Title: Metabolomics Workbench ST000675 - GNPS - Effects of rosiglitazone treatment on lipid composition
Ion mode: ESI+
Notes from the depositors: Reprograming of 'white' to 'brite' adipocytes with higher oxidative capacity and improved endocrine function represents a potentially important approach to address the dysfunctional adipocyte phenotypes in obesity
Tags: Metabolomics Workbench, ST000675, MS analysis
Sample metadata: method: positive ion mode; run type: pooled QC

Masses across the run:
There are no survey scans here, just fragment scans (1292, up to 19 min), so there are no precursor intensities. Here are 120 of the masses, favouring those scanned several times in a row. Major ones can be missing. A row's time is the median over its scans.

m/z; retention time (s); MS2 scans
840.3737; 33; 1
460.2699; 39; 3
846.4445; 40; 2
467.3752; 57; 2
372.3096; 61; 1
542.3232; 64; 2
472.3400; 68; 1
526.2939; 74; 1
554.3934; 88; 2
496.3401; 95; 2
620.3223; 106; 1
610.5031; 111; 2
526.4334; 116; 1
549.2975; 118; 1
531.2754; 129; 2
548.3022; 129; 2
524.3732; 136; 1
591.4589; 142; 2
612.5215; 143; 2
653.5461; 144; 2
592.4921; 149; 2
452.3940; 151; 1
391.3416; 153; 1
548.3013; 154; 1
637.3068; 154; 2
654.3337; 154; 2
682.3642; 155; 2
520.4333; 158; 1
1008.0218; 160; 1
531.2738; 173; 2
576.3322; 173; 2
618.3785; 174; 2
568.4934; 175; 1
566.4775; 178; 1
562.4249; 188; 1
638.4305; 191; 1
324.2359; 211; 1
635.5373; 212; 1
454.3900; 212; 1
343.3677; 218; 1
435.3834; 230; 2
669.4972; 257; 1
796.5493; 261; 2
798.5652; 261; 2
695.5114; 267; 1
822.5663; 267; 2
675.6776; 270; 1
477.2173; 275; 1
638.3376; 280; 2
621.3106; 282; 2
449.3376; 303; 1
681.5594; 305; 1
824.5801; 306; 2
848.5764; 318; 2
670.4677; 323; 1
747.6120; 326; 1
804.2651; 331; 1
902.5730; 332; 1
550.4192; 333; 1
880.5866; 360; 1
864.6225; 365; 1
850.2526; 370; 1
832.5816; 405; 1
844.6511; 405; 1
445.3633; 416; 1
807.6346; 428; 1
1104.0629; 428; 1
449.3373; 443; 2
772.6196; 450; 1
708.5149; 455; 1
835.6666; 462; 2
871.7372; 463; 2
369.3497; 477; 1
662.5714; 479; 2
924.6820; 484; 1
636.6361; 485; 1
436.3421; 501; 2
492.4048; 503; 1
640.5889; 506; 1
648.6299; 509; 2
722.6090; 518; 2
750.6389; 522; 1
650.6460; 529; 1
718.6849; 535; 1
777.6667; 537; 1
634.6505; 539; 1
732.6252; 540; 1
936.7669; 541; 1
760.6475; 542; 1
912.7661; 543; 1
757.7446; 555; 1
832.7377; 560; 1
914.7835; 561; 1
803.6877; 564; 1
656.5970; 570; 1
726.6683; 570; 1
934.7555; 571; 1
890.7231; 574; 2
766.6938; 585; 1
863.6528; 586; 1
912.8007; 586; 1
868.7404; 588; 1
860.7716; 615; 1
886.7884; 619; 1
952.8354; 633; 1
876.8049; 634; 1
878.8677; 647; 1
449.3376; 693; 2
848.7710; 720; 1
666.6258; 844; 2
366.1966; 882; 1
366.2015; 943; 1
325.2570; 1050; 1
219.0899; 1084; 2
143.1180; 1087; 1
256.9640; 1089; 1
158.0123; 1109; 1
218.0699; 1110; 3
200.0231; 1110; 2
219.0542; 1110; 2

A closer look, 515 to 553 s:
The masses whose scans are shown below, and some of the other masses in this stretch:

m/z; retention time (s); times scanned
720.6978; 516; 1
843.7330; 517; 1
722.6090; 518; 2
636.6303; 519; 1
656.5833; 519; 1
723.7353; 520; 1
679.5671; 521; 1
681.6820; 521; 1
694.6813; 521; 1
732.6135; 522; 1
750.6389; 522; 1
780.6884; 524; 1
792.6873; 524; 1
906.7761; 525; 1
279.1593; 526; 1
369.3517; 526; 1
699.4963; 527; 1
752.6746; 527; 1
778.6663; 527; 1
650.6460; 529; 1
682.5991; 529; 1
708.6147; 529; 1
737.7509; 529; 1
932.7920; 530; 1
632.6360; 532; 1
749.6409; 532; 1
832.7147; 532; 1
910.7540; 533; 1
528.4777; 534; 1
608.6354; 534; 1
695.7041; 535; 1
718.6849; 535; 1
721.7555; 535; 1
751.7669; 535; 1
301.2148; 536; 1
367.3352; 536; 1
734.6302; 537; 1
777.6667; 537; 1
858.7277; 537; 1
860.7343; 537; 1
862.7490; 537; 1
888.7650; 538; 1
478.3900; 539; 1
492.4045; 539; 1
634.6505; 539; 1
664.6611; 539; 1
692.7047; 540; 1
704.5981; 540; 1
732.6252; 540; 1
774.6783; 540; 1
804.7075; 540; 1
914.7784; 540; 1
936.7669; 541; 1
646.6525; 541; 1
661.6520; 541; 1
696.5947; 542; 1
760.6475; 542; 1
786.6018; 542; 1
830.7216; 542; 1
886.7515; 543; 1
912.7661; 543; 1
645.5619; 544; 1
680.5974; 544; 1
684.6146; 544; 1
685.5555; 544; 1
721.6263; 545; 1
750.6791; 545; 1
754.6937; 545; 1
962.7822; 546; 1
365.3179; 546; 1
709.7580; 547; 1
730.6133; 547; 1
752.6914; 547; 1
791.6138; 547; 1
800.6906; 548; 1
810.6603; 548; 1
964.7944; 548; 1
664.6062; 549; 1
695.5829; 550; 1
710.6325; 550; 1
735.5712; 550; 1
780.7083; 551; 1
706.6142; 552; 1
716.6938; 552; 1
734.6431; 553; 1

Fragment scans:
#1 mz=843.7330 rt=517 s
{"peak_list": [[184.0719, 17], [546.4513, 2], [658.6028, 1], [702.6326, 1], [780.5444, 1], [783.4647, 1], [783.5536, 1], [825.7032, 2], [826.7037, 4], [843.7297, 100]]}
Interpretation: Best ion formula, uncertain: C49H100N2O6P+.

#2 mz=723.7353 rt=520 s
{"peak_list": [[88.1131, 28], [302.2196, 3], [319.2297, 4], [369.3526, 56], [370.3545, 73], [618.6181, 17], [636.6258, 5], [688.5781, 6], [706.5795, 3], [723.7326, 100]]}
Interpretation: Small ions: 88.1131 C5H14N+. Candidate ion formulas, none certain: C46H95N2O3+ 0.40. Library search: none.

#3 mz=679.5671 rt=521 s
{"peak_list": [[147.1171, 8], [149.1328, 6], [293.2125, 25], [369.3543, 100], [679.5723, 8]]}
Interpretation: The ion is C45H75O4+. Estimated probability 0.93. Class: Steroids and steroid derivatives. This scan alone may not settle the call.
Peak assignments: m/z 147.1171 C11H15+; m/z 149.1328 C11H17+; m/z 293.2125 C18H29O3+; m/z 369.3543 C27H45+; m/z 679.5723 C45H75O4+ precursor

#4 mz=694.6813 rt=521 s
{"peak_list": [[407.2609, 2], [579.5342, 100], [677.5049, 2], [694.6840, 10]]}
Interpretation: Reads as inorganic or metal-containing ion. Estimated probability 0.80.

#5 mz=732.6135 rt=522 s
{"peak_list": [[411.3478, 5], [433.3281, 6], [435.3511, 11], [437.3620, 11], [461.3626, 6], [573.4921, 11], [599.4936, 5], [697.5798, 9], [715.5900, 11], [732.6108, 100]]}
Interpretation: Formula only (level 4): ion C45H82NO6+; adduct uncertain.
Peak assignments: m/z 411.3478 C25H47O4+; m/z 435.3511 C27H47O4+; m/z 437.3620 C27H49O4+; m/z 461.3626 C29H49O4+; m/z 573.4921 C37H65O4+; m/z 599.4936 C38H65NO4+•; m/z 697.5798 C45H77O5+ (H2O + NH3 lost); m/z 715.5900 C45H79O6+ (NH3 lost); m/z 732.6108 C45H82NO6+ precursor

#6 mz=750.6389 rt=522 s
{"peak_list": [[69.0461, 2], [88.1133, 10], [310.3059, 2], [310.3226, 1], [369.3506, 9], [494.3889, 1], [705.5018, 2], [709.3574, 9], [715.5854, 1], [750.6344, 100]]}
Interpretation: Small ions: 88.1133 C5H14N+. Formula: undetermined. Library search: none.

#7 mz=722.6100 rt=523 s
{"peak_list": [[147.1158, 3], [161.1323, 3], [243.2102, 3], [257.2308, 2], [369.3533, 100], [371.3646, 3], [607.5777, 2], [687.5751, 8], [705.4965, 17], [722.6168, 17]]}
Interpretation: Likely the lipid CE 20:4;O2 (C47H76O4, [M+NH4]+). Estimated probability 0.90.
Peak assignments: m/z 369.3533 C27H45+; m/z 687.5751 C47H75O3+ (H2O + NH3 lost); m/z 722.6168 C47H80NO4+ precursor

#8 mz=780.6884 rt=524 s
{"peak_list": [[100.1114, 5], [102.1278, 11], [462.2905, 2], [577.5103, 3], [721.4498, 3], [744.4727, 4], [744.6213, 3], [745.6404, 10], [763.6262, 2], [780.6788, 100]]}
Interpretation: Small ions: 102.1278 C6H16N+. Formula: undetermined. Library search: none.

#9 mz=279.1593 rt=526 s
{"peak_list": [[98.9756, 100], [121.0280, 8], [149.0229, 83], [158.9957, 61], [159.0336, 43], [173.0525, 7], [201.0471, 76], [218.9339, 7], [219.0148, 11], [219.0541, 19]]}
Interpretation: Probably not a sample metabolite as such: calcium adduct ion, CaC10H27N2O4+. Estimated probability 0.73.

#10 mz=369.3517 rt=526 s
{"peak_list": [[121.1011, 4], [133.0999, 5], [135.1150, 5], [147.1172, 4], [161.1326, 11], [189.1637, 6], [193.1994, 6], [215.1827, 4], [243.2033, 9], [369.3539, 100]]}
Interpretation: Best ion formula, uncertain: C27H45+.

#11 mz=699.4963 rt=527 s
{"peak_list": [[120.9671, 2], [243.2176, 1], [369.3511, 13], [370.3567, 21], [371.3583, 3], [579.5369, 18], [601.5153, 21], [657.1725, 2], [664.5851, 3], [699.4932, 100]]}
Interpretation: Likely the lipid PA 34:0 (C37H73O8P, [M+Na]+). Estimated probability 0.81.
Peak assignments: m/z 579.5369 C35H72NaO4+; m/z 601.5153 C37H70NaO4+ (H3PO4 lost); m/z 699.4932 C37H73NaO8P+ precursor

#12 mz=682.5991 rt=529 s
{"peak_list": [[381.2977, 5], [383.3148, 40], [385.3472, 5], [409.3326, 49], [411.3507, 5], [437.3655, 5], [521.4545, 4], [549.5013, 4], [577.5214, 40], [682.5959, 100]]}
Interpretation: Ion C41H80NO6+, likely [M+NH4]+ of C41H76O6; structure open. Estimated probability 0.97. Class: Glycerolipids.
Peak assignments: m/z 383.3148 C23H43O4+; m/z 409.3326 C25H45O4+; m/z 411.3507 C25H47O4+; m/z 437.3655 C27H49O4+; m/z 577.5214 C37H69O4+; m/z 682.5959 C41H80NO6+ precursor

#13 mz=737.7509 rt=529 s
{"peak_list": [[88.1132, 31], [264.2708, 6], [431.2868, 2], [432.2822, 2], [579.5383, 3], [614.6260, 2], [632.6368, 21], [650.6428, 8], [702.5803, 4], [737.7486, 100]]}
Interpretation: Small ions: 88.1132 C5H14N+. Candidate ion formulas, none certain: C47H97N2O3+ 0.30. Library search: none.

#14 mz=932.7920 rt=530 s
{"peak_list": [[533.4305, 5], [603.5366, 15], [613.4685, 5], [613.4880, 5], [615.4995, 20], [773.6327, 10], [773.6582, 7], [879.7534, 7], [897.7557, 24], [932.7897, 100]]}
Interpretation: The ion is C57H106NO8+. Estimated probability 1.00. Class: Glycerolipids.
Peak assignments: m/z 603.5366 C39H71O4+; m/z 613.4685 C35H65O8+; m/z 615.4995 C39H67O5+; m/z 773.6327 C48H85O7+; m/z 773.6582 C48H87NO6+•; m/z 879.7534 C53H101NO8+•; m/z 897.7557 C57H101O7+ (H2O + NH3 lost); m/z 932.7897 C57H106NO8+ precursor

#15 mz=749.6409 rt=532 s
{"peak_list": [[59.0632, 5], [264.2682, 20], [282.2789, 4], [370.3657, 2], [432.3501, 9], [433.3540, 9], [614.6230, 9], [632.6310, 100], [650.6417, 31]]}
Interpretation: The ion is C45H85N2O6+. Another ion of the same compound would help confirm this.

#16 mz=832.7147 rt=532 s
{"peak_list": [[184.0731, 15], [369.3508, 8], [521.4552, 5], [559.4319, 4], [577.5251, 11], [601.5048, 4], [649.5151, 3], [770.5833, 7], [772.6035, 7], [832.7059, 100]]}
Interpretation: ether phosphatidylcholine; PC O-40:0; C48H98NO7P; [M+H]+. Only the total of carbons and double bonds is known.
Peak assignments: m/z 184.0731 C5H15NO4P+; m/z 369.3508 C27H45+; m/z 649.5151 C36H74O7P+

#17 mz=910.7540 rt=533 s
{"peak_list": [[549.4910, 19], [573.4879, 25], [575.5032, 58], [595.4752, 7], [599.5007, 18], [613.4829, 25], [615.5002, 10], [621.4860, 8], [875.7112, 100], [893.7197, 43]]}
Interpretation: Ion C57H100NO7+, likely [M+NH4]+ of C57H96O7; structure open. Estimated probability 0.92. Class: Glycerolipids.
Peak assignments: m/z 549.4910 C35H65O4+; m/z 573.4879 C37H65O4+; m/z 575.5032 C37H67O4+; m/z 595.4752 C39H63O4+; m/z 613.4829 C39H65O5+; m/z 615.5002 C39H67O5+; m/z 875.7112 C57H95O6+ (H2O + NH3 lost)

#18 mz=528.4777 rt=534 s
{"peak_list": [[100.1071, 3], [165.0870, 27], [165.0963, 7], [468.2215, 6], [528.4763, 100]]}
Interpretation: Best ion formula, uncertain: C35H62NO2+. This scan alone may not settle the call.

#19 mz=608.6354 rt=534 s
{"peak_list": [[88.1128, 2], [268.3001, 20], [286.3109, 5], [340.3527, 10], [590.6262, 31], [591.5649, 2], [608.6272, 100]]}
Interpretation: Losses from the precursor: H2O to 590.6262. Small ions: 88.1128 C5H14N+. Formula: undetermined. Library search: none.

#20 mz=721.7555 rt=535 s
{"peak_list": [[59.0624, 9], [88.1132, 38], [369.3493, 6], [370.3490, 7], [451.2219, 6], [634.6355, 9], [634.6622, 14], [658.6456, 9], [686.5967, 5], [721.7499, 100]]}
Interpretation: Small ions: 88.1132 C5H14N+. Candidate ion formulas, none certain: C47H97N2O2+ 0.19. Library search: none.

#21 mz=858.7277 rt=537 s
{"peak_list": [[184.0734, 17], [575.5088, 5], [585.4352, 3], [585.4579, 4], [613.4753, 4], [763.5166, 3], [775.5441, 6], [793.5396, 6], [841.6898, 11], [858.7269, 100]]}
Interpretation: ether phosphatidylcholine; PC O-42:1; C50H100NO7P; [M+H]+. Only the total of carbons and double bonds is known.
Peak assignments: m/z 184.0734 C5H15NO4P+; m/z 858.7269 C50H101NO7P+ precursor

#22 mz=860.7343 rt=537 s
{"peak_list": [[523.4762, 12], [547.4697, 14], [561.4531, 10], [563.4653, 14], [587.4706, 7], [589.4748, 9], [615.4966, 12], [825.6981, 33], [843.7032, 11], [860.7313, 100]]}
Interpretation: The ion is C53H98NO7+. Estimated probability 0.93.
Peak assignments: m/z 561.4531 C35H61O5+; m/z 587.4706 C37H63O5+; m/z 589.4748 C36H63NO5+•; m/z 615.4966 C39H67O5+; m/z 825.6981 C53H93O6+ (H2O + NH3 lost); m/z 860.7313 C53H98NO7+ precursor

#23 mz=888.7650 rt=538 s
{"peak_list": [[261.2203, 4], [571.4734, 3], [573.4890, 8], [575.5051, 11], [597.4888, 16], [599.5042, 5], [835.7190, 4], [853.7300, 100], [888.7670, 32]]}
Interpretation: Ion C55H102NO7+, likely [M+NH4]+ of C55H98O7; structure open. Estimated probability 0.99. Class: Glycerolipids.
Peak assignments: m/z 573.4890 C37H65O4+; m/z 575.5051 C37H67O4+; m/z 599.5042 C39H67O4+; m/z 835.7190 C55H95O5+ (2 H2O + NH3 lost); m/z 853.7300 C55H97O6+ (H2O + NH3 lost); m/z 888.7670 C55H102NO7+ precursor

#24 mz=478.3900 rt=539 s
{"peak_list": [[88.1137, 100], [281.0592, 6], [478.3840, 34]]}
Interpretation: Best ion formula, uncertain: C29H52NO4+. Much of the strong signal is not assigned to this ion.

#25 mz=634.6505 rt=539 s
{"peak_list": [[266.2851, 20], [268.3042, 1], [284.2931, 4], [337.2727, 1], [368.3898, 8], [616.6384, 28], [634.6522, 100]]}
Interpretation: The ion is C42H84NO2+. Estimated probability 1.00.
Peak assignments: m/z 266.2851 C18H36N+; m/z 368.3898 C24H50NO+; m/z 616.6384 C42H82NO+ (H2O lost); m/z 634.6522 C42H84NO2+ precursor

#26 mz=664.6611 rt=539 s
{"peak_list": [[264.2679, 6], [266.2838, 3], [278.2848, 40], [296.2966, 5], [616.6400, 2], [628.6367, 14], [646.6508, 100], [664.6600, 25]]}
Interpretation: The ion is C43H86NO3+. Estimated probability 1.00. Class: Sphingolipids.
Peak assignments: m/z 264.2679 C18H34N+; m/z 278.2848 C19H36N+; m/z 296.2966 C19H38NO+; m/z 646.6508 C43H84NO2+ (H2O lost); m/z 664.6600 C43H86NO3+ precursor

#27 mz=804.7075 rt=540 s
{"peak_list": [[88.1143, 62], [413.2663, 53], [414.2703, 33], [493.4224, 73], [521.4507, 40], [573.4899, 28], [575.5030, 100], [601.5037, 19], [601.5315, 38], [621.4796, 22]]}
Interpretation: The ion is C50H94NO6+.

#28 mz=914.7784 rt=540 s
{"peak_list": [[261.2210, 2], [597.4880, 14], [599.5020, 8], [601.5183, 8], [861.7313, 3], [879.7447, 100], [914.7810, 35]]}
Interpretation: Best ion formula, uncertain: C57H104NO7+.
Peak assignments: m/z 597.4880 C39H65O4+; m/z 599.5020 C39H67O4+; m/z 601.5183 C39H69O4+; m/z 879.7447 C57H99O6+ (H2O + NH3 lost); m/z 914.7810 C57H104NO7+ precursor

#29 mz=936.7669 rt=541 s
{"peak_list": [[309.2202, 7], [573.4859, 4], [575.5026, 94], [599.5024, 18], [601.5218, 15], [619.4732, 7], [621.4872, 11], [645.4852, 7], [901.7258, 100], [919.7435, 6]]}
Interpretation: The ion is C57H103NNaO7+. Another ion of the same compound would help confirm this. Estimated probability 0.96.
Peak assignments: m/z 309.2202 C20H30NaO+; m/z 573.4859 C35H66NaO4+; m/z 619.4732 C39H64NaO4+; m/z 621.4872 C39H66NaO4+; m/z 919.7435 C57H100NaO7+ (NH3 lost)

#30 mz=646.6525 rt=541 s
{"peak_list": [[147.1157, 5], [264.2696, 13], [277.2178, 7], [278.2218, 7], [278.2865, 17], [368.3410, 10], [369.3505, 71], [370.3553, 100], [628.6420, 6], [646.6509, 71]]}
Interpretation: Best ion formula, uncertain: C43H84NO2+. Much of the strong signal is not assigned to this ion.

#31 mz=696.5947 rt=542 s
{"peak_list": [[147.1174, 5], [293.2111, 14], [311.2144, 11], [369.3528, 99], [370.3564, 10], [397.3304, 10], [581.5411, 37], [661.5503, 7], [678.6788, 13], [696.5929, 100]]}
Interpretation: The ion is C45H78NO4+. Estimated probability 0.96.
Peak assignments: m/z 147.1174 C11H15+; m/z 293.2111 C18H29O3+; m/z 369.3528 C27H45+; m/z 397.3304 C24H45O4+; m/z 696.5929 C45H78NO4+ precursor

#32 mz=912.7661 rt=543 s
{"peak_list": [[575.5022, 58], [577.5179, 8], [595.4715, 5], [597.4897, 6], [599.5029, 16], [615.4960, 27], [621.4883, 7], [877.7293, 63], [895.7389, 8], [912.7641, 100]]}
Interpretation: Best ion formula, uncertain: C57H102NO7+.
Peak assignments: m/z 575.5022 C37H67O4+; m/z 577.5179 C37H69O4+; m/z 595.4715 C39H63O4+; m/z 597.4897 C39H65O4+; m/z 599.5029 C39H67O4+; m/z 877.7293 C57H97O6+ (H2O + NH3 lost); m/z 895.7389 C57H99O7+ (NH3 lost); m/z 912.7641 C57H102NO7+ precursor

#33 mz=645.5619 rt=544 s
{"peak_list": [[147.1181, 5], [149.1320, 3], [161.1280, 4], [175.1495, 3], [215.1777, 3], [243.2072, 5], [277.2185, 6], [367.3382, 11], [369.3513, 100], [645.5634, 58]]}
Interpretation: Tentatively the lipid CE 18:4 (C45H72O2, [M+H]+). Estimated probability 0.60.
Peak assignments: m/z 147.1181 C11H15+; m/z 277.2185 C18H29O2+; m/z 367.3382 C27H43+; m/z 369.3513 C27H45+; m/z 645.5634 C45H73O2+ precursor

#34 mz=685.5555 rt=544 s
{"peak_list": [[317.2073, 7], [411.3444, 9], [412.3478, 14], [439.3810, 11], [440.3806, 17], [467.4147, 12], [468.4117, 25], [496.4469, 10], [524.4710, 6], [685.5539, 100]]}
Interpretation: The ion is C45H74NaO3+. Another ion of the same compound would help confirm this.

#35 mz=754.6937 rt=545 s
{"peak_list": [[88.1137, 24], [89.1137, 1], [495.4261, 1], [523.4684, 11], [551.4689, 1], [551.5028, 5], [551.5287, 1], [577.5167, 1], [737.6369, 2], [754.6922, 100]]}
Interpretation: Best ion formula, uncertain: C46H92NO6+. The call may need more than this one scan.

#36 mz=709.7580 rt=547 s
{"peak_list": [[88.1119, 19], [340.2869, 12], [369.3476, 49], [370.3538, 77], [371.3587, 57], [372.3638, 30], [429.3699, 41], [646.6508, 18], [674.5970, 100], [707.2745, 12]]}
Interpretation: Small ions: 88.1119 C5H14N+. Formula: undetermined. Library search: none.

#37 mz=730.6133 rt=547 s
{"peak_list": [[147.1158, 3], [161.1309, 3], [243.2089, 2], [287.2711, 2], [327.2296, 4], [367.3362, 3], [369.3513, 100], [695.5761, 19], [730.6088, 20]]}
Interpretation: Best ion formula, uncertain: C47H81NNaO3+. Another ion of the same compound would help confirm this. Estimated probability 0.66.

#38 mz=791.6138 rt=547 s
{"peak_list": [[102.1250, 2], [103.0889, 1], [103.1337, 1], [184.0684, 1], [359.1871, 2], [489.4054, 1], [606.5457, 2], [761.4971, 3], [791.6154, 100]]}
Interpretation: Best ion formula, uncertain: C49H84NaO6+. Another ion of the same compound would help confirm this.

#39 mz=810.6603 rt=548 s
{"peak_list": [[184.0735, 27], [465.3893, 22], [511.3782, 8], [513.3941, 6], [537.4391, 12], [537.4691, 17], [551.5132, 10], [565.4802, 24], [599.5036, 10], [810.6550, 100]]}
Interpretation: Formula only (level 4): ion C51H88NO6+; adduct uncertain.
Peak assignments: m/z 511.3782 C33H51O4+; m/z 513.3941 C33H53O4+; m/z 537.4391 C32H59NO5+•; m/z 537.4691 C37H61O2+; m/z 599.5036 C39H67O4+; m/z 810.6550 C51H88NO6+ precursor

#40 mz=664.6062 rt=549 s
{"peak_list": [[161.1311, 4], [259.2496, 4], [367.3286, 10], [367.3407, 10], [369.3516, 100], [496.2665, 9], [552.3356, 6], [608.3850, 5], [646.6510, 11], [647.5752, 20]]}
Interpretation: Level 3: CE 18:3 | C45H74O2 | [M+NH4]+. The chain is known only by its carbons and double bonds.
Peak assignments: m/z 369.3516 C27H45+; m/z 647.5752 C45H75O2+ (NH3 lost)

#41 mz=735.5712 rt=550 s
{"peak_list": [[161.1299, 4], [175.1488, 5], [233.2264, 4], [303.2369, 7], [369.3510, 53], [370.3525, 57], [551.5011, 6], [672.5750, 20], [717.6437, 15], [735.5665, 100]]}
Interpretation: The ion is C49H76NaO3+. Another ion of the same compound would help confirm this.

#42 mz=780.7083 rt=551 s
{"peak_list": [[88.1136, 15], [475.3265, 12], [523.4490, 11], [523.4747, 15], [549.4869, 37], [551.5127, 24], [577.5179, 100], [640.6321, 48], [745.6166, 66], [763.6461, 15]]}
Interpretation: Best ion formula, uncertain: C48H94NO6+.

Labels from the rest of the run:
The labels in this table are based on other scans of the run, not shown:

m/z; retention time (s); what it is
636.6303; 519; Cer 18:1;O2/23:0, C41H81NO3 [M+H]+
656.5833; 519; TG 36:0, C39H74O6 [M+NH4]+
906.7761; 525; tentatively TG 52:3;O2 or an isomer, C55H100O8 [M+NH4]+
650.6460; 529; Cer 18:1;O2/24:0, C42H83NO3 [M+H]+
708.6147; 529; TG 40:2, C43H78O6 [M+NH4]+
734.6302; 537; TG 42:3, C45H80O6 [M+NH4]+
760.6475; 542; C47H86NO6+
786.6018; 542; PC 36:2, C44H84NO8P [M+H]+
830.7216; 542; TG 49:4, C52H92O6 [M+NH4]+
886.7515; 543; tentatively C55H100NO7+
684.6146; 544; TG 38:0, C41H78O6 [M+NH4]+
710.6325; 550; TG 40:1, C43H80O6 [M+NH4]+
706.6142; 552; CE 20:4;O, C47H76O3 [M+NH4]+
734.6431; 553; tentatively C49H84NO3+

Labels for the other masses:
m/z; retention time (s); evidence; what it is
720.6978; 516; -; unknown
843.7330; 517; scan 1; tentatively C49H100N2O6P+
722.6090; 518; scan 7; likely CE 20:4;O2, C47H76O4 [M+NH4]+
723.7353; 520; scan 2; unknown
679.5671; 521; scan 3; probably C45H75O4+
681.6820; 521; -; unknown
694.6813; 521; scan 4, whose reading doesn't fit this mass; unknown
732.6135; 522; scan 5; C45H82NO6+
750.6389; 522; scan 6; unknown
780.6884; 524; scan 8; unknown
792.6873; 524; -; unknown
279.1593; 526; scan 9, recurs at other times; probably a calcium adduct ion (perhaps background, or a peak's tail)
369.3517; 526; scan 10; tentatively C27H45+
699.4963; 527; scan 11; likely PA 34:0, C37H73O8P [M+Na]+
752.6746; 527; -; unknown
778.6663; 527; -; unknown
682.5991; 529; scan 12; probably C41H76O6 [M+NH4]+
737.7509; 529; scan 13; unknown
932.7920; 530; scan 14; C57H106NO8+
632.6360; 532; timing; probably [M+H-H2O]+ of the molecule that gives 650.6460 (Cer 18:1;O2/24:0)
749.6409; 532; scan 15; probably C45H85N2O6+
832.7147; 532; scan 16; PC O-40:0, C48H98NO7P [M+H]+
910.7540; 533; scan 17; probably C57H96O7 [M+NH4]+
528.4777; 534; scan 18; tentatively C35H62NO2+
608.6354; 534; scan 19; unknown
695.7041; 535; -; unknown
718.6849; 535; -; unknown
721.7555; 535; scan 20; unknown
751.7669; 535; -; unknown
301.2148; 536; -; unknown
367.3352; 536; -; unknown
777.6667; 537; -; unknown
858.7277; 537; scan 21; PC O-42:1, C50H100NO7P [M+H]+
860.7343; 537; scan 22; C53H98NO7+
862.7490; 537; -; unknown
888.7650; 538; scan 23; probably C55H98O7 [M+NH4]+
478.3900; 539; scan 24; tentatively C29H52NO4+ (the spectrum may be mixed)
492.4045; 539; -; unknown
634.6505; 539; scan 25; C42H84NO2+
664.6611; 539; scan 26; C43H86NO3+
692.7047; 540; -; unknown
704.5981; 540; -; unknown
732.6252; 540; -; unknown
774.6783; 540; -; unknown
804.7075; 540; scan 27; probably C50H94NO6+
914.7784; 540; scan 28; tentatively C57H104NO7+
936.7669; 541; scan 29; probably C57H103NNaO7+
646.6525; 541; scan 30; tentatively C43H84NO2+ (the spectrum may be mixed)
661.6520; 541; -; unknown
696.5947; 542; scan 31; C45H78NO4+
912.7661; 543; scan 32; tentatively C57H102NO7+
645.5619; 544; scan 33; tentatively CE 18:4, C45H72O2 [M+H]+
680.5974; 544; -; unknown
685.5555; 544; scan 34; probably C45H74NaO3+
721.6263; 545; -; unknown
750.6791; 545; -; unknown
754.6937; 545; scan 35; tentatively C46H92NO6+
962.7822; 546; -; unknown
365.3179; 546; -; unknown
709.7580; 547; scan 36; unknown
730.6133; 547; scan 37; tentatively C47H81NNaO3+
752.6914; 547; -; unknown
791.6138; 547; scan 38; tentatively C49H84NaO6+
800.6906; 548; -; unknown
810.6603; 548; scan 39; C51H88NO6+
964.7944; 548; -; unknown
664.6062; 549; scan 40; CE 18:3, C45H74O2 [M+NH4]+
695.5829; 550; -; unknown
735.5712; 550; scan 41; probably C49H76NaO3+
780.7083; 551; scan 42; tentatively C48H94NO6+
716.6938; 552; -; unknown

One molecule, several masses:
- At 529 s, 2 masses probably come from one molecule, Cer 18:1;O2/24:0 (C42H83NO3): 650.6460 [M+H]+ and 632.6360 [M+H-H2O]+.